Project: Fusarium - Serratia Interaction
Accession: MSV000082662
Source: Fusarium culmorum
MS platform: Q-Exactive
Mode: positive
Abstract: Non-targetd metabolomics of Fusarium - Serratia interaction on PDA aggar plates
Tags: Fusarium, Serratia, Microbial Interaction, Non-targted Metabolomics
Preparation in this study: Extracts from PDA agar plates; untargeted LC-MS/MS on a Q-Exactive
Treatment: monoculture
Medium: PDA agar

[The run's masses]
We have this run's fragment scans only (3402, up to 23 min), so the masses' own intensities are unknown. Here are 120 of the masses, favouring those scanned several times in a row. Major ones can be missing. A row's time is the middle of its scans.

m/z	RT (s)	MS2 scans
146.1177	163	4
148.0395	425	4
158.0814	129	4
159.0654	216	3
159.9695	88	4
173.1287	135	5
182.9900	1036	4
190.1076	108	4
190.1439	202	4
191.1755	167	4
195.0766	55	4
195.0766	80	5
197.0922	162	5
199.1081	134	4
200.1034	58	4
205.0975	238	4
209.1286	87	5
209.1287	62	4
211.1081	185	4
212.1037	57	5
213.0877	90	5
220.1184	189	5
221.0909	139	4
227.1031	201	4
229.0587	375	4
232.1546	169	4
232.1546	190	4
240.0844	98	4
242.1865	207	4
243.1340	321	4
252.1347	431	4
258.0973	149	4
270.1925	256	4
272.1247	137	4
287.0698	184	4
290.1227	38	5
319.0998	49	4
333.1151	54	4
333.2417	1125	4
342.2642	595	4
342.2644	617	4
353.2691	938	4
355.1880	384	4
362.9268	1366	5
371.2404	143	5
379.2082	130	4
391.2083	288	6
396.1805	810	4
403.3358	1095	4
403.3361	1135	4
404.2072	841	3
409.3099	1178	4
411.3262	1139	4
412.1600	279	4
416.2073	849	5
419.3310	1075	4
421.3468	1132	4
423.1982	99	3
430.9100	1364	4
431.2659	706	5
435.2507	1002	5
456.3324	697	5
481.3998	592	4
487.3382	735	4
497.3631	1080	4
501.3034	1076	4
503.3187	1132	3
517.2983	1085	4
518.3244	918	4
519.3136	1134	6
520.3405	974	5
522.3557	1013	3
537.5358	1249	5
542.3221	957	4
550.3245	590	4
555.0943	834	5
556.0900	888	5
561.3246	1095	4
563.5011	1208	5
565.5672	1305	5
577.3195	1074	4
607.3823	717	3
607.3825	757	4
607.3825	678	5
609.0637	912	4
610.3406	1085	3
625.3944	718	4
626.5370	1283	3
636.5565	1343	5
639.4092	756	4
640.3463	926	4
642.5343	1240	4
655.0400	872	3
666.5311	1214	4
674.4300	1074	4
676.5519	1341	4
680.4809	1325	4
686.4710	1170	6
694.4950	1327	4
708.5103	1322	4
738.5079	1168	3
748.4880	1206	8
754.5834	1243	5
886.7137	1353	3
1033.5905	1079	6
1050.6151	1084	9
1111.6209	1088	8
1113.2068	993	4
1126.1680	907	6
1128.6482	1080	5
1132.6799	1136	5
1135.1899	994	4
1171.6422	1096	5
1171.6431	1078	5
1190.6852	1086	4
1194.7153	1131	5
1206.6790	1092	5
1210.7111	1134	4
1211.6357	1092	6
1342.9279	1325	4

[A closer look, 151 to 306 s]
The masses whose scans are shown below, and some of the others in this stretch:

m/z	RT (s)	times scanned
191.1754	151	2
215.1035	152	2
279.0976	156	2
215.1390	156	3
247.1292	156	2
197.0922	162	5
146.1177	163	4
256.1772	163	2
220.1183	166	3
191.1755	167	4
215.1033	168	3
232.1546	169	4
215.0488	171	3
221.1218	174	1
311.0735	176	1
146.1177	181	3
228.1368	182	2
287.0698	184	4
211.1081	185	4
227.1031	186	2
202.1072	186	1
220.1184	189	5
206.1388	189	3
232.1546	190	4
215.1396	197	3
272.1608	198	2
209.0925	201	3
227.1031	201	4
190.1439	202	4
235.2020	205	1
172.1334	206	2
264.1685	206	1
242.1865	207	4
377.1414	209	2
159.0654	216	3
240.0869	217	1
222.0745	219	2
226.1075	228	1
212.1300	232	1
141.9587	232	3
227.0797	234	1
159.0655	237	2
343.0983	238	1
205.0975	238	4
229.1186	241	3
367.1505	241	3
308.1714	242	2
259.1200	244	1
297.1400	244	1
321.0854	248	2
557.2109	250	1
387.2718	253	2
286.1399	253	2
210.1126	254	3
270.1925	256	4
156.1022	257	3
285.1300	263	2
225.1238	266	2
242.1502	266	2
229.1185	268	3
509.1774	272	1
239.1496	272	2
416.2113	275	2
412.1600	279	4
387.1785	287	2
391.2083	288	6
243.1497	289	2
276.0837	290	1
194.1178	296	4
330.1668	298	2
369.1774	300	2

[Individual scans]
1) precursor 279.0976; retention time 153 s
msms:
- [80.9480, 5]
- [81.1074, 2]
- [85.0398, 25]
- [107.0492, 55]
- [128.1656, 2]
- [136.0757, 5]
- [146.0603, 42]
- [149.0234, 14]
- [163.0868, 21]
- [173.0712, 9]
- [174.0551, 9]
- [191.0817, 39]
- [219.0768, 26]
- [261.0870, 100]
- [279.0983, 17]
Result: C13H15N2O5+; most likely C13H14N2O5 as [M+H]+. No structure assigned. Confidence 0.99.
Annotated peaks:
- m/z 279.0983 C13H15N2O5+ precursor
- m/z 261.0870 C13H13N2O4+ loss of H2O
- m/z 219.0768 C11H11N2O3+ loss of C2H4O2
- m/z 191.0817 C10H11N2O2+ loss of C3H4O3
- m/z 174.0551 C10H8NO2+
- m/z 173.0712 C10H9N2O+
- m/z 163.0868 C9H11N2O+
- m/z 149.0234 C8H5O3+
- m/z 146.0603 C9H8NO+
- m/z 136.0757 C8H10NO+
- m/z 107.0492 C7H7O+
- m/z 85.0398 C3H5N2O+
Ranked candidates for C13H14N2O5 [M+H]+:
- O=C(O)CC1NC(=O)C(Cc2ccc(O)cc2)NC1=O (in silico) 19%
- something else 81%

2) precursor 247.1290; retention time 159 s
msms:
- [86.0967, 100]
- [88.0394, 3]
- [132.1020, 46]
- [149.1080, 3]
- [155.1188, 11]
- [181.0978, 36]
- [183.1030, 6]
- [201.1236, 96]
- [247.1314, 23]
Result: C10H19N2O5+; most likely C10H18N2O5 as [M+H]+. No structure assigned. Confidence 0.95.
Annotated peaks:
- m/z 247.1314 C10H19N2O5+ precursor
- m/z 201.1236 C9H17N2O3+ loss of CH2O2
- m/z 181.0978 C9H13N2O2+
- m/z 155.1188 C8H15N2O+ loss of C2H4O4
- m/z 132.1020 C6H14NO2+
- m/z 86.0967 C5H12N+
Ranked candidates for C10H18N2O5 [M+H]+:
- beta-Aspartylleucine, CC(C)CC(NC(=O)CC(N)C(=O)O)C(=O)O 43%
- Asp-Ile, CCC(C)C(NC(=O)C(N)CC(=O)O)C(=O)O 3%
- something else 54%

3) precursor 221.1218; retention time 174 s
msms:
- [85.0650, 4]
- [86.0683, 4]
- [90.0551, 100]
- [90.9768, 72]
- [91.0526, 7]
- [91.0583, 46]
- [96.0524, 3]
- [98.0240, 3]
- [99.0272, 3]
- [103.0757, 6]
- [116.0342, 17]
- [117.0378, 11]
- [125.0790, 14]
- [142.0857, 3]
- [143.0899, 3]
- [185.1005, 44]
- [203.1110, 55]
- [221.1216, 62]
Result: Composition C9H18NO5+; not identified further. The selected precursor is its M+1 isotope peak.

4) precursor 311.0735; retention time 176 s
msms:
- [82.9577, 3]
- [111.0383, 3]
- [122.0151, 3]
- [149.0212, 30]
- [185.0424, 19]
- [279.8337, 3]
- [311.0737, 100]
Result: [M+Na]+ of C12H16O8; a weak lead is Cc1occc(=O)c1OC1OC(CO)C(O)C(O)C1O or something close to it. Confidence 0.55.
Annotated peaks:
- m/z 311.0737 C12H16NaO8+ precursor
- m/z 185.0424 C6H10NaO5+
- m/z 149.0212 C6H6NaO3+
Ranked candidates for C12H16O8 [M+Na]+:
- Cc1occc(=O)c1OC1OC(CO)C(O)C(O)C1O 23%
- Glucosylisomaltol, CC(=O)c1occc1OC1OC(CO)C(O)C(O)C1O 9%
- CC(=O)c1cc(OC2OC(CO)C(O)C(O)C2O)co1 7%
- something else 61%

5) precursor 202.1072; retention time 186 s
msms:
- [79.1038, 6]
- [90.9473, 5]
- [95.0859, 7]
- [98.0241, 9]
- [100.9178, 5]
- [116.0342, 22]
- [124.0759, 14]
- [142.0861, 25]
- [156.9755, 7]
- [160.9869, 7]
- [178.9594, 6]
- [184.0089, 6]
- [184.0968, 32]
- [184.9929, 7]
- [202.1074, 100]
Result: Composition C9H16NO4+; not identified further. Confidence 0.99.
Annotated peaks:
- m/z 202.1074 C9H16NO4+ precursor
- m/z 184.0968 C9H14NO3+ loss of H2O
- m/z 142.0861 C7H12NO2+ loss of C2H4O2
- m/z 124.0759 C7H10NO+ loss of C2H6O3
- m/z 116.0342 C4H6NO3+ loss of C5H10O
- m/z 98.0241 C4H4NO2+
- m/z 95.0859 C7H11+

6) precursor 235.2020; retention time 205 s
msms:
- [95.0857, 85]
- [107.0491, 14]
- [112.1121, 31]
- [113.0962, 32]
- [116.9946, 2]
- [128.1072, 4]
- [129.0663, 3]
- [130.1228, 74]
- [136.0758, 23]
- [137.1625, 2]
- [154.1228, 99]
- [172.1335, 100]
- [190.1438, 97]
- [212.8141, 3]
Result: Composition C11H27N2O3+; not identified further. Confidence 0.99.
Annotated peaks:
- m/z 190.1438 C9H20NO3+ loss of C2H7N
- m/z 172.1335 C9H18NO2+
- m/z 154.1228 C9H16NO+
- m/z 130.1228 C7H16NO+
- m/z 113.0962 C7H13O+
- m/z 112.1121 C7H14N+
- m/z 107.0491 C7H7O+
- m/z 95.0857 C7H11+

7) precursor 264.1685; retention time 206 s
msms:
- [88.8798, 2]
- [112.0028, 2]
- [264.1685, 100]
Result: Composition C12H23N3NaO2+; not identified further. Another ion of the same compound would help confirm this. Confidence 0.94.

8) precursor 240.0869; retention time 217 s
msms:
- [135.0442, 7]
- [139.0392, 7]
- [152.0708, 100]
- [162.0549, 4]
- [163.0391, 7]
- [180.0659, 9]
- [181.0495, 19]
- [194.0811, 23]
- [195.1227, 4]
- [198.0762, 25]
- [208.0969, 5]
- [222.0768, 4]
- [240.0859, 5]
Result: Level 2: N-Acetyl-3-hydroxy-L-tyrosine | C11H13NO5 | [M+H]+ | OC(=O)C(Cc1ccc(O)c(O)c1)NC(C)=O.
Annotated peaks:
- m/z 240.0859 C11H14NO5+ precursor
- m/z 222.0768 C11H12NO4+ loss of H2O
- m/z 198.0762 C9H12NO4+ loss of C2H2O
- m/z 194.0811 C10H12NO3+ loss of CH2O2
- m/z 181.0495 C9H9O4+ loss of C2H5NO
- m/z 180.0659 C9H10NO3+ loss of C2H4O2
- m/z 163.0391 C9H7O3+ loss of C2H7NO2
- m/z 162.0549 C9H8NO2+ loss of C2H6O3
- m/z 152.0708 C8H10NO2+ loss of C3H4O3
- m/z 139.0392 C7H7O3+
- m/z 135.0442 C8H7O2+

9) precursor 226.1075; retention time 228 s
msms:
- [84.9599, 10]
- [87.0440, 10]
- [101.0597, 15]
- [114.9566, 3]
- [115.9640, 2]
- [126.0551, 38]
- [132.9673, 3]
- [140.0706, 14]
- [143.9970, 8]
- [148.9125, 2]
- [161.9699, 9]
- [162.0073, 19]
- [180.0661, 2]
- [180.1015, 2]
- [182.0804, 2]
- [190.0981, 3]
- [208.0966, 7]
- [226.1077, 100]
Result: C11H16NO4+; most likely C11H15NO4 as [M+H]+. No structure assigned. Confidence 0.84.
Annotated peaks:
- m/z 226.1077 C11H16NO4+ precursor
- m/z 208.0966 C11H14NO3+ loss of H2O
- m/z 182.0804 C9H12NO3+ loss of C2H4O
- m/z 180.1015 C10H14NO2+ loss of CH2O2
- m/z 180.0661 C9H10NO3+ loss of C2H6O
- m/z 140.0706 C7H10NO2+ loss of C4H6O2
- m/z 126.0551 C6H8NO2+
- m/z 101.0597 C5H9O2+
- m/z 87.0440 C4H7O2+

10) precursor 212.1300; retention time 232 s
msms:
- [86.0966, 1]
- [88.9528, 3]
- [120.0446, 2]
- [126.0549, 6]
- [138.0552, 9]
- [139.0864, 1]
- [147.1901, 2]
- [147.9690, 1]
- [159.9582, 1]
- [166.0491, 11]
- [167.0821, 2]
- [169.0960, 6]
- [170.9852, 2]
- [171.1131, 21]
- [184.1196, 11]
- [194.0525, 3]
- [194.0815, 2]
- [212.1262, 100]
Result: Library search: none. Formula: undetermined. Low-mass fragments fit 138.0552 C7H8NO2+, 86.0966 C5H12N+.

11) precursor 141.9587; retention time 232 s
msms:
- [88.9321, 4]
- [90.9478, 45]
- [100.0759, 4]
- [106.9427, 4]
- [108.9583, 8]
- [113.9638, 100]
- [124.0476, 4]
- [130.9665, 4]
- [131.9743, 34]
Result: Likely inorganic or metal-containing ion. Confidence 0.80.

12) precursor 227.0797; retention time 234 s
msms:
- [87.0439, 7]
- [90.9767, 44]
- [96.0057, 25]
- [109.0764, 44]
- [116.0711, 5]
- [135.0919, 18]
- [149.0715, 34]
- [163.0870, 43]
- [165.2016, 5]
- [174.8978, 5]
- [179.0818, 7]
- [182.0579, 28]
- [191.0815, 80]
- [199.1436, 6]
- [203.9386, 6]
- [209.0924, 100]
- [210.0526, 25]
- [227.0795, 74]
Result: Composition C11H12N2NaO2+; not identified further. Confidence 0.98. Likely class: Indoles and derivatives.
Annotated peaks:
- m/z 227.0795 C11H12N2NaO2+ precursor
- m/z 210.0526 C11H9NNaO2+ loss of NH3
- m/z 191.0815 C10H11N2O2+ loss of CHNa
- m/z 182.0579 C10H9NNaO+ loss of CH3NO
- m/z 179.0818 C9H11N2O2+ loss of C2HNa
- m/z 163.0870 C9H11N2O+ loss of C2HNaO
- m/z 149.0715 C8H9N2O+ loss of C3H3NaO
- m/z 135.0919 C8H11N2+ loss of C3HNaO2
- m/z 116.0711 C5H10NO2+
- m/z 109.0764 C6H9N2+
- m/z 96.0057 C2H3NNaO2+
- m/z 87.0439 C4H7O2+

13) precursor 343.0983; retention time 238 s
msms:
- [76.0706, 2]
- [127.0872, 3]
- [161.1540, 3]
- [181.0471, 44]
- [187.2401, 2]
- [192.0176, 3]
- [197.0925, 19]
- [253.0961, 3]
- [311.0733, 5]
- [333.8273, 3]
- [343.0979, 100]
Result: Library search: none. Formula: undetermined. Neutral losses: CH4O to 311.0733. Low-mass fragments fit 127.0872 C6H11N2O+.

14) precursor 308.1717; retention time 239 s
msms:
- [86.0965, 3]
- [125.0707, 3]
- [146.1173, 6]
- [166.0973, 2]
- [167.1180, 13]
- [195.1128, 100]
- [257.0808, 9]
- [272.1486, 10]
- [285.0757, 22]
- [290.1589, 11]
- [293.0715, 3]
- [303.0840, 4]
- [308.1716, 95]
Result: Tentative composition C13H26NO7+. This scan alone may not settle the call. Some main peaks are unassigned, so the spectrum may be mixed.

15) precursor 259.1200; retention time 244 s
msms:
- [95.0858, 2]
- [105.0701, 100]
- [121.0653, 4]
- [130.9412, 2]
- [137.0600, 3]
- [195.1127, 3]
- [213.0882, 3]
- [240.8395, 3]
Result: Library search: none. Tentative formulas, best first: C13H15N4O2+, score 0.31. Low-mass fragments fit 105.0701 C8H9+.

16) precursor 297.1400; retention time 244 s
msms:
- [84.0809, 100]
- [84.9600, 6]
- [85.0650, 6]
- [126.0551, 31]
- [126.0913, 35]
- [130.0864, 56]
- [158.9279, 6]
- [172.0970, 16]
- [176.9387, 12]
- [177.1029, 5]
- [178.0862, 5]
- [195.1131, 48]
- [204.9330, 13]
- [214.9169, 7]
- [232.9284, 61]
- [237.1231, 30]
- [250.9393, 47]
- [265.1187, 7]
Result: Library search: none. Formula: undetermined. Low-mass fragments fit 85.0650 C5H9O+, 84.0809 C5H10N+.

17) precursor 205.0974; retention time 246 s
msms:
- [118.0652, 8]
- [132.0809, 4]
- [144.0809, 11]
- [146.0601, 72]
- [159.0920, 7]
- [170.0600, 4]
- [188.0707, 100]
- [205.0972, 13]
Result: Neutral formula C11H12N2O2 ([M+H]+); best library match Tryptophan, SMILES NC(Cc1c[nH]c2ccccc12)C(=O)O. Could also be O=C(O)CNCc1c[nH]c2ccccc12.
Annotated peaks:
- m/z 205.0972 C11H13N2O2+ precursor
- m/z 188.0707 C11H10NO2+ loss of NH3
- m/z 170.0600 C11H8NO+ loss of H2O + NH3
- m/z 159.0920 C10H11N2+ loss of CH2O2
- m/z 146.0601 C9H8NO+ loss of C2H5NO
- m/z 144.0809 C10H10N+ loss of CH3NO2
- m/z 132.0809 C9H10N+ loss of C2H3NO2
- m/z 118.0652 C8H8N+ loss of C3H5NO2

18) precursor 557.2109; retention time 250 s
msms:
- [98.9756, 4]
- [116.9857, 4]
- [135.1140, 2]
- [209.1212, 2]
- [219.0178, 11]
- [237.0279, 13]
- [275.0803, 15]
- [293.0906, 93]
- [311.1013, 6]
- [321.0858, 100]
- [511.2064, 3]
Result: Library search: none. Tentative formulas, best first: C24H37N4O7S2+, score 0.09.

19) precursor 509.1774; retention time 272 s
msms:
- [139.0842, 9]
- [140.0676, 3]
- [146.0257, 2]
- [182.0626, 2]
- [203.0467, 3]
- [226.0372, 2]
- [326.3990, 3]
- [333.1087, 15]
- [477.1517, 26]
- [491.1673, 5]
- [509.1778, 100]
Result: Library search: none. Formula: undetermined. Neutral losses: H2O to 491.1673, CH4O to 477.1517.

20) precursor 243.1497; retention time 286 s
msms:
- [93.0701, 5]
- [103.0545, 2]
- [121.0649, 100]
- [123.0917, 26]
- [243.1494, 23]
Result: C15H19N2O+; most likely C15H18N2O as [M+H]+. No structure assigned. Confidence 0.72.
Annotated peaks:
- m/z 243.1494 C15H19N2O+ precursor
- m/z 123.0917 C7H11N2+
- m/z 121.0649 C8H9O+
- m/z 93.0701 C7H9+

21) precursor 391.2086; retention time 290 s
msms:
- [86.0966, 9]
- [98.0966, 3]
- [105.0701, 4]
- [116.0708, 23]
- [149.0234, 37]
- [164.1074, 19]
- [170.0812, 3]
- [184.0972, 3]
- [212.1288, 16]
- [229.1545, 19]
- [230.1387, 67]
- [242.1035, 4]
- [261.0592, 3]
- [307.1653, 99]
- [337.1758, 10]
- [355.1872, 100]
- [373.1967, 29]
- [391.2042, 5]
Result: C17H31N2O8+; most likely C17H30N2O8 as [M+H]+. No structure assigned. Confidence 0.98.
Annotated peaks:
- m/z 391.2042 C17H31N2O8+ precursor
- m/z 373.1967 C17H29N2O7+ loss of H2O
- m/z 355.1872 C17H27N2O6+ loss of 2 H2O
- m/z 337.1758 C17H25N2O5+ loss of 3 H2O
- m/z 307.1653 C16H23N2O4+
- m/z 242.1035 C11H16NO5+
- m/z 230.1387 C11H20NO4+
- m/z 229.1545 C11H21N2O3+
- m/z 212.1288 C11H18NO3+
- m/z 164.1074 C10H14NO+
- m/z 149.0234 C8H5O3+
- m/z 116.0708 C5H10NO2+
- m/z 86.0966 C5H12N+
Ranked candidates for C17H30N2O8 [M+H]+:
- CC(C)CC(NCC(=O)C(O)C(O)C(O)CO)C(=O)N1CCCC1C(=O)O (in silico) 15%
- something else 85%

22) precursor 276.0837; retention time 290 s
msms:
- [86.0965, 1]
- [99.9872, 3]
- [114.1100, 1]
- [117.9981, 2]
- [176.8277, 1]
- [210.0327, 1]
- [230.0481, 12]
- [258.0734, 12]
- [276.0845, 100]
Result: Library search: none. Formula: undetermined. Neutral losses: H2O to 258.0734. Low-mass fragments fit 86.0965 C5H12N+.

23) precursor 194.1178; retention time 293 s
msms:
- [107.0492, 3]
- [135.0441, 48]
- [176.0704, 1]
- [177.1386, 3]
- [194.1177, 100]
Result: Composition C11H16NO2+; not identified further. Confidence 1.00.
Annotated peaks:
- m/z 194.1177 C11H16NO2+ precursor
- m/z 135.0441 C8H7O2+ loss of C3H9N
- m/z 107.0492 C7H7O+ loss of C4H9NO

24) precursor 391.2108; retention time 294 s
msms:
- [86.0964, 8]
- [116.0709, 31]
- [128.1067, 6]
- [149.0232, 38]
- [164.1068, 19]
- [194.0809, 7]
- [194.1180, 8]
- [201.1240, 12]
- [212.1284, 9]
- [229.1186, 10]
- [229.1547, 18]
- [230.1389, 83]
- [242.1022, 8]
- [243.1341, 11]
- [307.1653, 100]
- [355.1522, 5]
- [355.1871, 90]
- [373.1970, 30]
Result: C17H31N2O8+; most likely C17H30N2O8 as [M+H]+. No structure assigned. Confidence 0.97.
Annotated peaks:
- m/z 373.1970 C17H29N2O7+ loss of H2O
- m/z 355.1871 C17H27N2O6+ loss of 2 H2O
- m/z 307.1653 C16H23N2O4+
- m/z 243.1341 C11H19N2O4+
- m/z 242.1022 C11H16NO5+
- m/z 230.1389 C11H20NO4+
- m/z 229.1547 C11H21N2O3+
- m/z 229.1186 C10H17N2O4+
- m/z 212.1284 C11H18NO3+
- m/z 201.1240 C9H17N2O3+
- m/z 194.1180 C11H16NO2+
- m/z 194.0809 C10H12NO3+
- m/z 164.1068 C10H14NO+
- m/z 149.0232 C8H5O3+
- m/z 128.1067 C7H14NO+
- m/z 116.0709 C5H10NO2+
- m/z 86.0964 C5H12N+
Ranked candidates for C17H30N2O8 [M+H]+:
- CC(C)CC(NCC(=O)C(O)C(O)C(O)CO)C(=O)N1CCCC1C(=O)O (in silico) 15%
- something else 85%

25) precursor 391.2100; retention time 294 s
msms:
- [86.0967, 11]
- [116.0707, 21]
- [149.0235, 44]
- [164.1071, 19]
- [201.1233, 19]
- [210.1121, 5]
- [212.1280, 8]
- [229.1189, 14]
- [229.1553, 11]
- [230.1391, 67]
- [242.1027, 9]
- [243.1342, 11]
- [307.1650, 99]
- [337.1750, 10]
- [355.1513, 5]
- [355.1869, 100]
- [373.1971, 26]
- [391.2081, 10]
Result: C17H31N2O8+; most likely C17H30N2O8 as [M+H]+. No structure assigned. Confidence 0.96. Likely class: Carboxylic acids and derivatives.
Annotated peaks:
- m/z 391.2081 C17H31N2O8+ precursor
- m/z 373.1971 C17H29N2O7+ loss of H2O
- m/z 355.1869 C17H27N2O6+ loss of 2 H2O
- m/z 337.1750 C17H25N2O5+ loss of 3 H2O
- m/z 307.1650 C16H23N2O4+
- m/z 243.1342 C11H19N2O4+
- m/z 242.1027 C11H16NO5+
- m/z 230.1391 C11H20NO4+
- m/z 229.1553 C11H21N2O3+
- m/z 229.1189 C10H17N2O4+
- m/z 212.1280 C11H18NO3+
- m/z 210.1121 C11H16NO3+
- m/z 201.1233 C9H17N2O3+
- m/z 164.1071 C10H14NO+
- m/z 149.0235 C8H5O3+
- m/z 116.0707 C5H10NO2+
- m/z 86.0967 C5H12N+
Ranked candidates for C17H30N2O8 [M+H]+:
- CC(C)CC(NCC(=O)C(O)C(O)C(O)CO)C(=O)N1CCCC1C(=O)O (in silico) 15%
- something else 85%

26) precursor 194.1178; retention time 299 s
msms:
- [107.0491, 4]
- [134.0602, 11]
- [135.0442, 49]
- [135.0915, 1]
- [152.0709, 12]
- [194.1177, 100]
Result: Composition C11H16NO2+; not identified further. Confidence 1.00.
Annotated peaks:
- m/z 194.1177 C11H16NO2+ precursor
- m/z 152.0709 C8H10NO2+ loss of C3H6
- m/z 135.0442 C8H7O2+ loss of C3H9N
- m/z 134.0602 C8H8NO+ loss of C3H8O
- m/z 107.0491 C7H7O+ loss of C4H9NO
Ranked candidates:
- isoproterenol, CC(C)NCC(O)c1ccc(O)c(O)c1 as [M+H-H2O]+ 14%
- 2-phenyl-2-(propan-2-ylamino)acetic acid, CC(C)NC(C(=O)O)c1ccccc1 as [M+H]+ 6%
- (4-carboxyphenyl)methyl-trimethylazanium, C[N+](C)(C)Cc1ccc(C(=O)O)cc1 as [M]+ 5%
- 2-phenyl-2-(propylamino)acetic acid, CCCNC(C(=O)O)c1ccccc1 as [M+H]+ 4%
- something else 71%

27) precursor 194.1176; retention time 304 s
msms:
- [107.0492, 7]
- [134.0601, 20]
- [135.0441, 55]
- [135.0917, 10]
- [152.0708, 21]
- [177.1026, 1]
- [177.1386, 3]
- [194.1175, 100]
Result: Composition C11H16NO2+; not identified further. Confidence 1.00.
Annotated peaks:
- m/z 194.1175 C11H16NO2+ precursor
- m/z 152.0708 C8H10NO2+ loss of C3H6
- m/z 135.0441 C8H7O2+ loss of C3H9N
- m/z 134.0601 C8H8NO+ loss of C3H8O
- m/z 107.0492 C7H7O+ loss of C4H9NO
Ranked candidates:
- isoproterenol, CC(C)NCC(O)c1ccc(O)c(O)c1 as [M+H-H2O]+ 14%
- 2-phenyl-2-(propan-2-ylamino)acetic acid, CC(C)NC(C(=O)O)c1ccccc1 as [M+H]+ 6%
- (4-carboxyphenyl)methyl-trimethylazanium, C[N+](C)(C)Cc1ccc(C(=O)O)cc1 as [M]+ 5%
- 2-phenyl-2-(propylamino)acetic acid, CCCNC(C(=O)O)c1ccccc1 as [M+H]+ 4%
- something else 71%

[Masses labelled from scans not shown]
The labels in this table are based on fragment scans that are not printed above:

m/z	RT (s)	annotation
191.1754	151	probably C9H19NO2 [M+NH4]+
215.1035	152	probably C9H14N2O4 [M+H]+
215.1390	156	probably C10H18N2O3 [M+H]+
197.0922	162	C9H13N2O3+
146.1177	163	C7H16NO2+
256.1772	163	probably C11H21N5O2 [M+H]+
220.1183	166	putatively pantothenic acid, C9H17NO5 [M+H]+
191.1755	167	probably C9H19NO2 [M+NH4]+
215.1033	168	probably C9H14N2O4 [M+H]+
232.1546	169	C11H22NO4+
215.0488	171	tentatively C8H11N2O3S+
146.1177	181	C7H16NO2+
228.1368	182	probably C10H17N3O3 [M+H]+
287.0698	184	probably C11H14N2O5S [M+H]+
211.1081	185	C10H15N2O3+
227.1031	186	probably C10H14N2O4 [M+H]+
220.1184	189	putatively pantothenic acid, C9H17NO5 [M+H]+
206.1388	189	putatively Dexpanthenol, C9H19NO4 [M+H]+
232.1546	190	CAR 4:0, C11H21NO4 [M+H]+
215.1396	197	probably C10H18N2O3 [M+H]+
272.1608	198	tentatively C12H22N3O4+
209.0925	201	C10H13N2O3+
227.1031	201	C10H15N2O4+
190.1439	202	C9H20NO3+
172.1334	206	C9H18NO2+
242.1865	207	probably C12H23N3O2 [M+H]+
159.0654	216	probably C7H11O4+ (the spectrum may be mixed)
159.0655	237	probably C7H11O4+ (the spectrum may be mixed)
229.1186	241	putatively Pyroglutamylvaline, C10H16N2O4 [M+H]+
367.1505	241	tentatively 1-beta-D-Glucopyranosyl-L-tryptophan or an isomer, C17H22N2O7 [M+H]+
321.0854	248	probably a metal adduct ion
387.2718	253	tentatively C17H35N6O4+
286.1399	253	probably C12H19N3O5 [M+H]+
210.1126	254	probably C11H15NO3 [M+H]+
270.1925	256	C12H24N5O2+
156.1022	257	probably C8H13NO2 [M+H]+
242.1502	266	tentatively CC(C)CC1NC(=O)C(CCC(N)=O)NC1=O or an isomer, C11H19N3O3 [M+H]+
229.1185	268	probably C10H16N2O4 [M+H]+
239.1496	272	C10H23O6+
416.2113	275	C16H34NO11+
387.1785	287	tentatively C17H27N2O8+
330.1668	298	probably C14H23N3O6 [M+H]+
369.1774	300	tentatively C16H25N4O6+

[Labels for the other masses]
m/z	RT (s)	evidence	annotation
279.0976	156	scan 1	probably C13H14N2O5 [M+H]+
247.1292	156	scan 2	probably C10H18N2O5 [M+H]+
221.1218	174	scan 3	perhaps an isotope peak of C9H18NO5+
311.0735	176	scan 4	tentatively Cc1occc(=O)c1OC1OC(CO)C(O)C(O)C1O or an isomer, C12H16O8 [M+Na]+
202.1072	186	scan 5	C9H16NO4+
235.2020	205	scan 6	C11H27N2O3+
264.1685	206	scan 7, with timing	probably [M+Na]+ of the molecule that gives 242.1865 (C12H23N3O2)
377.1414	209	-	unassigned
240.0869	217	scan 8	putatively N-Acetyl-3-hydroxy-L-tyrosine, C11H13NO5 [M+H]+
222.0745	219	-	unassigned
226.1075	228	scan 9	probably C11H15NO4 [M+H]+
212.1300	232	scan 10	unassigned
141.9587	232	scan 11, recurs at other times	probably an inorganic or metal-containing ion (perhaps background, or a peak's tail)
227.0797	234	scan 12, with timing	probably [M+Na]+ of the molecule that gives 205.0975 (putatively Tryptophan or an isomer)
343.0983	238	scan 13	unassigned
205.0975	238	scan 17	putatively Tryptophan or an isomer, C11H12N2O2 [M+H]+
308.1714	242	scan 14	tentatively C13H26NO7+ (the spectrum may be mixed)
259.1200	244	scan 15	unassigned
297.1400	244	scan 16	unassigned
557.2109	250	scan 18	unassigned
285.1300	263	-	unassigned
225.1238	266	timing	probably [M+H-NH3]+ of the molecule that gives 242.1502 (tentatively CC(C)CC1NC(=O)C(CCC(N)=O)NC1=O or an isomer)
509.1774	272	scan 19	unassigned
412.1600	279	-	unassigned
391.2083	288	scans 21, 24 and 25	probably C17H30N2O8 [M+H]+
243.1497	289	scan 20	probably C15H18N2O [M+H]+
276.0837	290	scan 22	unassigned
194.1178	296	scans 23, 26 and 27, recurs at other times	C11H16NO2+ (perhaps background, or a peak's tail)

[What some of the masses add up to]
- At 207 s, 2 masses probably come from one molecule, C12H23N3O2: 242.1865 [M+H]+ and 264.1685 [M+Na]+.
- At 238 s, 2 masses probably come from one molecule, putatively Tryptophan or an isomer (C11H12N2O2): 205.0975 [M+H]+ and 227.0797 [M+Na]+.
- At 266 s, 2 masses probably come from one molecule, tentatively CC(C)CC1NC(=O)C(CCC(N)=O)NC1=O or an isomer (C11H19N3O3): 242.1502 [M+H]+ and 225.1238 [M+H-NH3]+.